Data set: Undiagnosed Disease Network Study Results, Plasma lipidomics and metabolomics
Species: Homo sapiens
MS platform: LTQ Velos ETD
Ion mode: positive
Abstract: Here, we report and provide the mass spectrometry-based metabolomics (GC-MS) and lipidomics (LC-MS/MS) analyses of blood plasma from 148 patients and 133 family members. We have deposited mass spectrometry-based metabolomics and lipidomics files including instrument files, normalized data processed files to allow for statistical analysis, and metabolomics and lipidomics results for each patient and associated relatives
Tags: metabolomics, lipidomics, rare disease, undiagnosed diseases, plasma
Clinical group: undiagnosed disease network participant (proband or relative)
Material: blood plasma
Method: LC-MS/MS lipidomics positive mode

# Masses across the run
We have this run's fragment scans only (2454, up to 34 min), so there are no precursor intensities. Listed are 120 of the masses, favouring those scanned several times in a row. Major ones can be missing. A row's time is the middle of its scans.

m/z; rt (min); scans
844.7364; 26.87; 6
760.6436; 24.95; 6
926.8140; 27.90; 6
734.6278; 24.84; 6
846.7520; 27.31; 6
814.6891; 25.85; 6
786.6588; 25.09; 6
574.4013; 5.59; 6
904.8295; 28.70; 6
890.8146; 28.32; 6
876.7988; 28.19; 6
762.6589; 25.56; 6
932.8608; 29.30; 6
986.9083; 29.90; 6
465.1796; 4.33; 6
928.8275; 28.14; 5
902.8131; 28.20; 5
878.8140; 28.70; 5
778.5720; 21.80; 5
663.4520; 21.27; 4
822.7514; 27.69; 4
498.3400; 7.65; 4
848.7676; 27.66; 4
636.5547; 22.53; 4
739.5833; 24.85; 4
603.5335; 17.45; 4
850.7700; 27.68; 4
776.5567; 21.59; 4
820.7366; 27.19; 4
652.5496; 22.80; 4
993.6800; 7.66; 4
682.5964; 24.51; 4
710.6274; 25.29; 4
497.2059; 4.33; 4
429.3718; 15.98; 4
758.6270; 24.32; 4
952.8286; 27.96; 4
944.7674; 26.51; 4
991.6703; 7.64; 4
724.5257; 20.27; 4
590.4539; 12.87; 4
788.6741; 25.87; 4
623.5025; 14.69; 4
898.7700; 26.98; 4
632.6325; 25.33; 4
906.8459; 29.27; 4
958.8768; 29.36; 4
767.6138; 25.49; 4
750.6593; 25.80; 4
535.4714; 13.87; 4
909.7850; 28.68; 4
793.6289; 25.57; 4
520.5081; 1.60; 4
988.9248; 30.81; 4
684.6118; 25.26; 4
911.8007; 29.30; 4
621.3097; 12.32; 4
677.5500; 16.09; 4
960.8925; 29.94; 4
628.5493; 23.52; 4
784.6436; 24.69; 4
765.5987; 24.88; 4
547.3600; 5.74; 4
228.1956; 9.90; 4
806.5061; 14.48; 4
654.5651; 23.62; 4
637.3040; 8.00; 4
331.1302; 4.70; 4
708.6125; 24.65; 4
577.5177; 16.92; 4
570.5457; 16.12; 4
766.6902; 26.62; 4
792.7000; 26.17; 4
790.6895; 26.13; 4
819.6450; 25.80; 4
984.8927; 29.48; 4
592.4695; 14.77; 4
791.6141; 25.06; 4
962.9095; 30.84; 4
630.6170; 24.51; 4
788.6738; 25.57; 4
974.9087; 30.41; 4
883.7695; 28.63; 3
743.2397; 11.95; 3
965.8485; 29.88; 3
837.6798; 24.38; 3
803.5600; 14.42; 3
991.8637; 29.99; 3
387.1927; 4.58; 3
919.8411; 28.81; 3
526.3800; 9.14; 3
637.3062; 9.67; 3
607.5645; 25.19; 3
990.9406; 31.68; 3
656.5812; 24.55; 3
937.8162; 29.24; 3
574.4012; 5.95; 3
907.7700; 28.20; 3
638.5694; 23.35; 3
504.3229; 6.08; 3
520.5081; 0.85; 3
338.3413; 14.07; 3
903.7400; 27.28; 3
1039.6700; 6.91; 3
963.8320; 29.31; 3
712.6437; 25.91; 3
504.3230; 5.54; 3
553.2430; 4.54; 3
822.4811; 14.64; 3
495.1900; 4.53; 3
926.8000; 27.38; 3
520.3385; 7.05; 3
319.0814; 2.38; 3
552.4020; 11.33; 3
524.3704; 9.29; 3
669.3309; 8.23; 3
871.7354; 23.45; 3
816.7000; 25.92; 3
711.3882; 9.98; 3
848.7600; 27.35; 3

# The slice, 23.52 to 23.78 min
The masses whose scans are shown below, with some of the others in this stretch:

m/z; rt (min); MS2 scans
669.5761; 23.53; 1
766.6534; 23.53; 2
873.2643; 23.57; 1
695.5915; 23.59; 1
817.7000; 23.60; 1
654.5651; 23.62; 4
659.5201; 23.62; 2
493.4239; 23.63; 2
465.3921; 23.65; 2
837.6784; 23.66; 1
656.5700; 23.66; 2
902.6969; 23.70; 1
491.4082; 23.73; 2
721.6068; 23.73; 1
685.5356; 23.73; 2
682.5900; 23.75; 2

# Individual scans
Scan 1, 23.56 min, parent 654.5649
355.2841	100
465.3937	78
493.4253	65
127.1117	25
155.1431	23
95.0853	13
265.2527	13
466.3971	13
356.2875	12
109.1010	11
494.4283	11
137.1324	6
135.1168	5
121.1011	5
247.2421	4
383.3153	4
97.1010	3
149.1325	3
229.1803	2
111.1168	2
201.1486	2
Lipid: TG 36:1 (C39H72O6, [M+NH4]+). Sum composition; the individual chains are not resolved.
Fragment ions: 493.4253 = C31H57O4+; 465.3937 = C29H53O4+; 355.2841 = C21H39O4+; 265.2527 = C18H33O+; 247.2421 = C18H31+; 155.1431 = C10H19O+; 137.1324 = C10H17+; 135.1168 = C10H15+; 127.1117 = C8H15O+; 121.1011 = C9H13+; 109.1010 = C8H13+; 95.0853 = C7H11+

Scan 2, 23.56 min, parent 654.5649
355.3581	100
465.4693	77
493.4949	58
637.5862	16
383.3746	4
Best ion formula, uncertain: C39H76NO6+. Confidence 0.55.
Fragment ions: 493.4949 = C33H65O2+; 355.3581 = C23H47O2+

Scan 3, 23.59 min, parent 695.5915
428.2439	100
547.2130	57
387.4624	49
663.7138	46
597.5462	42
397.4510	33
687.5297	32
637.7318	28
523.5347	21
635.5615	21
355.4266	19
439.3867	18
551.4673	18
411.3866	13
Ion formula C41H79N2O6+; adduct and structure open. This ion alone may not settle the call.

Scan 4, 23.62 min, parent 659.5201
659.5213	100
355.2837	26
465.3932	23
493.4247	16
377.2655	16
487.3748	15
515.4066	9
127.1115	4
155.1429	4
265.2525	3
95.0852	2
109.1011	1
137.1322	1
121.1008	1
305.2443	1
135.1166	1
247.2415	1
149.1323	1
Elutes with scan 1, and the two masses fit one molecule, C39H72O6, as [M+NH4]+ there and [M+Na]+ here. So this ion is probably C39H72NaO6+.
Fragment ions: 659.5213 = C39H72NaO6+ (precursor); 515.4066 = C31H56NaO4+; 493.4247 = C31H57O4+; 487.3748 = C29H52NaO4+; 377.2655 = C21H38NaO4+; 355.2837 = C21H39O4+; 265.2525 = C18H33O+; 155.1429 = C10H19O+; 137.1322 = C10H17+; 127.1115 = C8H15O+; 109.1011 = C8H13+; 95.0852 = C7H11+

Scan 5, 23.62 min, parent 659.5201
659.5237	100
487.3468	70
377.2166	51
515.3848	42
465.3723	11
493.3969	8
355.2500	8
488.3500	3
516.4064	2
Appears at about the same time as scan 1, and the two masses fit one molecule, C39H72O6, as [M+NH4]+ there and [M+Na]+ here. That would make the ion C39H72NaO6+.

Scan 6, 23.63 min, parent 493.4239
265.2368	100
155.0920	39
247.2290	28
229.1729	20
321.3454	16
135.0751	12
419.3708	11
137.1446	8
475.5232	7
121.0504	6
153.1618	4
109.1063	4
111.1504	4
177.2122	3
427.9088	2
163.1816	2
Ion formula C31H57O4+; adduct and structure open. This scan alone may not settle the call. Some main peaks are unassigned, so the spectrum may be mixed.

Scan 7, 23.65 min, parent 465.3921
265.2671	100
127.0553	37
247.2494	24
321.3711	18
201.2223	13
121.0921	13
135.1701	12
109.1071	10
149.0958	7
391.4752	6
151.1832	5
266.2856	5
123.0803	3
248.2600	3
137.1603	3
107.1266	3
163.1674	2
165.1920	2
Ion formula C29H53O4+; adduct and structure open. This scan alone may not settle the call. Some main peaks are unassigned, so the spectrum may be mixed.

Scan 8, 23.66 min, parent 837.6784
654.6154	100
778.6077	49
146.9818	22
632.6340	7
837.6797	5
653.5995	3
Probably SM 42:1;O2, C47H95N2O6P, as [M+Na]+. Confidence 0.83.
Fragment ions: 837.6797 = C47H95N2NaO6P+ (precursor); 778.6077 = C44H86NNaO6P+ loss of C3H9N; 146.9818 = C2H5NaO4P+

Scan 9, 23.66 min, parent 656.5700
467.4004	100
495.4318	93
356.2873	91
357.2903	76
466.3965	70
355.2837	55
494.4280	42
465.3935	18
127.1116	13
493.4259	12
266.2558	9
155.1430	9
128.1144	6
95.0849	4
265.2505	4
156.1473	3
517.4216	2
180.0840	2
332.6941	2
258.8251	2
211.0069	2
Small ions: 155.1430 C10H19O+, 127.1116 C8H15O+. Formula: undetermined. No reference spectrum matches.

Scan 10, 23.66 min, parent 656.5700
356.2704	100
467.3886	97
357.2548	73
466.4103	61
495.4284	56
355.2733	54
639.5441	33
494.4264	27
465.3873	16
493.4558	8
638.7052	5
Best ion formula, uncertain: C39H76NO6+. What was isolated is the M+2 isotope of that ion.

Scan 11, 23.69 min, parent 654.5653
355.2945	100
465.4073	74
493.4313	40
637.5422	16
Ion formula C39H76NO6+; adduct and structure open. This scan alone may not settle the call. Some main peaks are unassigned, so the spectrum may be mixed.

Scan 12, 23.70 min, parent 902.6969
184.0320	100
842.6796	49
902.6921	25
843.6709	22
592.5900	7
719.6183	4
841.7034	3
Best ion formula, uncertain: C54H97NO7P+. This scan alone may not settle the call.

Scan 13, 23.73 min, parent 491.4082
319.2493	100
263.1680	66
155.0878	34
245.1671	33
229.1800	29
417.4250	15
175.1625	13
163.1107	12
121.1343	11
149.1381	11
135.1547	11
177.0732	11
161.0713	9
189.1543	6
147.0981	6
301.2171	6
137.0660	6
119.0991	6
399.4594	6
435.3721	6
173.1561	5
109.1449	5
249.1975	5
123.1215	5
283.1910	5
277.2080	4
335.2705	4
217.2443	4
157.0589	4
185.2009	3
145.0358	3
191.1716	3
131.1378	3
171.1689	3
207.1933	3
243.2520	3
Ion formula C31H55O4+; adduct and structure open. This scan alone may not settle the call. Some main peaks are unassigned, so the spectrum may be mixed.

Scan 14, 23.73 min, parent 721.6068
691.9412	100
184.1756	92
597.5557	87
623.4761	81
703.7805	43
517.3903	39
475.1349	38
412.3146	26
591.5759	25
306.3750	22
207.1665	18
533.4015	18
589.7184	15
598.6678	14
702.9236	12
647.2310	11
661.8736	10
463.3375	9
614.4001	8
Ion formula C43H81N2O6+; adduct and structure open. This ion alone may not settle the call.

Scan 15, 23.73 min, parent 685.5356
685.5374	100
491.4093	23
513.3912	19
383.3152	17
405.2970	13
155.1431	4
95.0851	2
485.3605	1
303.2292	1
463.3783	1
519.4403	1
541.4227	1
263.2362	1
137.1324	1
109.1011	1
Best ion formula, uncertain: C41H74NaO6+.
Fragment ions: 685.5374 = C41H74NaO6+ (precursor); 541.4227 = C33H58NaO4+; 513.3912 = C31H54NaO4+; 491.4093 = C31H55O4+; 485.3605 = C29H50NaO4+; 463.3783 = C29H51O4+; 405.2970 = C23H42NaO4+; 383.3152 = C23H43O4+; 303.2292 = C18H32NaO2+; 263.2362 = C18H31O+; 155.1431 = C10H19O+; 95.0851 = C7H11+

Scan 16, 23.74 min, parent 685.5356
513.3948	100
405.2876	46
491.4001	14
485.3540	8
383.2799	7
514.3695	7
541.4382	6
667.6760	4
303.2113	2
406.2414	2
Best ion formula, uncertain: C41H74NaO6+. This ion alone may not settle the call.

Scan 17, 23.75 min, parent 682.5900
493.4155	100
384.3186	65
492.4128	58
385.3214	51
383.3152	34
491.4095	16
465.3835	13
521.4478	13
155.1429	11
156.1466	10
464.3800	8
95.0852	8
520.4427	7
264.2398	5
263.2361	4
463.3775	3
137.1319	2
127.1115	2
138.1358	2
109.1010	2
Small ions: 155.1429 C10H19O+, 95.0852 C7H11+. Formula: undetermined. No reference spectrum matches.

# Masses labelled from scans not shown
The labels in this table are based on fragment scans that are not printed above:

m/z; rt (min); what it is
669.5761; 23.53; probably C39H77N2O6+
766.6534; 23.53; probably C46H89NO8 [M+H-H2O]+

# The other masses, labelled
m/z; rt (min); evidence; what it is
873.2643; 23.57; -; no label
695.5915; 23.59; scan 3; probably C41H79N2O6+
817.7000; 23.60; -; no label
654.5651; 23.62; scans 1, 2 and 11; TG 36:1, C39H72O6 [M+NH4]+
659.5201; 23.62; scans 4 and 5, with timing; probably [M+Na]+ of the molecule that gives 654.5651 (TG 36:1)
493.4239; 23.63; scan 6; probably C31H57O4+ (the spectrum may be mixed)
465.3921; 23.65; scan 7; probably C29H53O4+ (the spectrum may be mixed)
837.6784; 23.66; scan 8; likely SM 42:1;O2, C47H95N2O6P [M+Na]+
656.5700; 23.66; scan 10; perhaps an isotope peak of C39H76NO6+
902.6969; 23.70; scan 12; tentatively C54H97NO7P+
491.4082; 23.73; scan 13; probably C31H55O4+ (the spectrum may be mixed)
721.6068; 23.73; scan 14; probably C43H81N2O6+
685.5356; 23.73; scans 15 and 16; tentatively C41H74NaO6+
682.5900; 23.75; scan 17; no label

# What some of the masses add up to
- At 23.62 min, 2 masses probably come from one molecule, TG 36:1 (C39H72O6): 654.5651 [M+NH4]+ and 659.5201 [M+Na]+.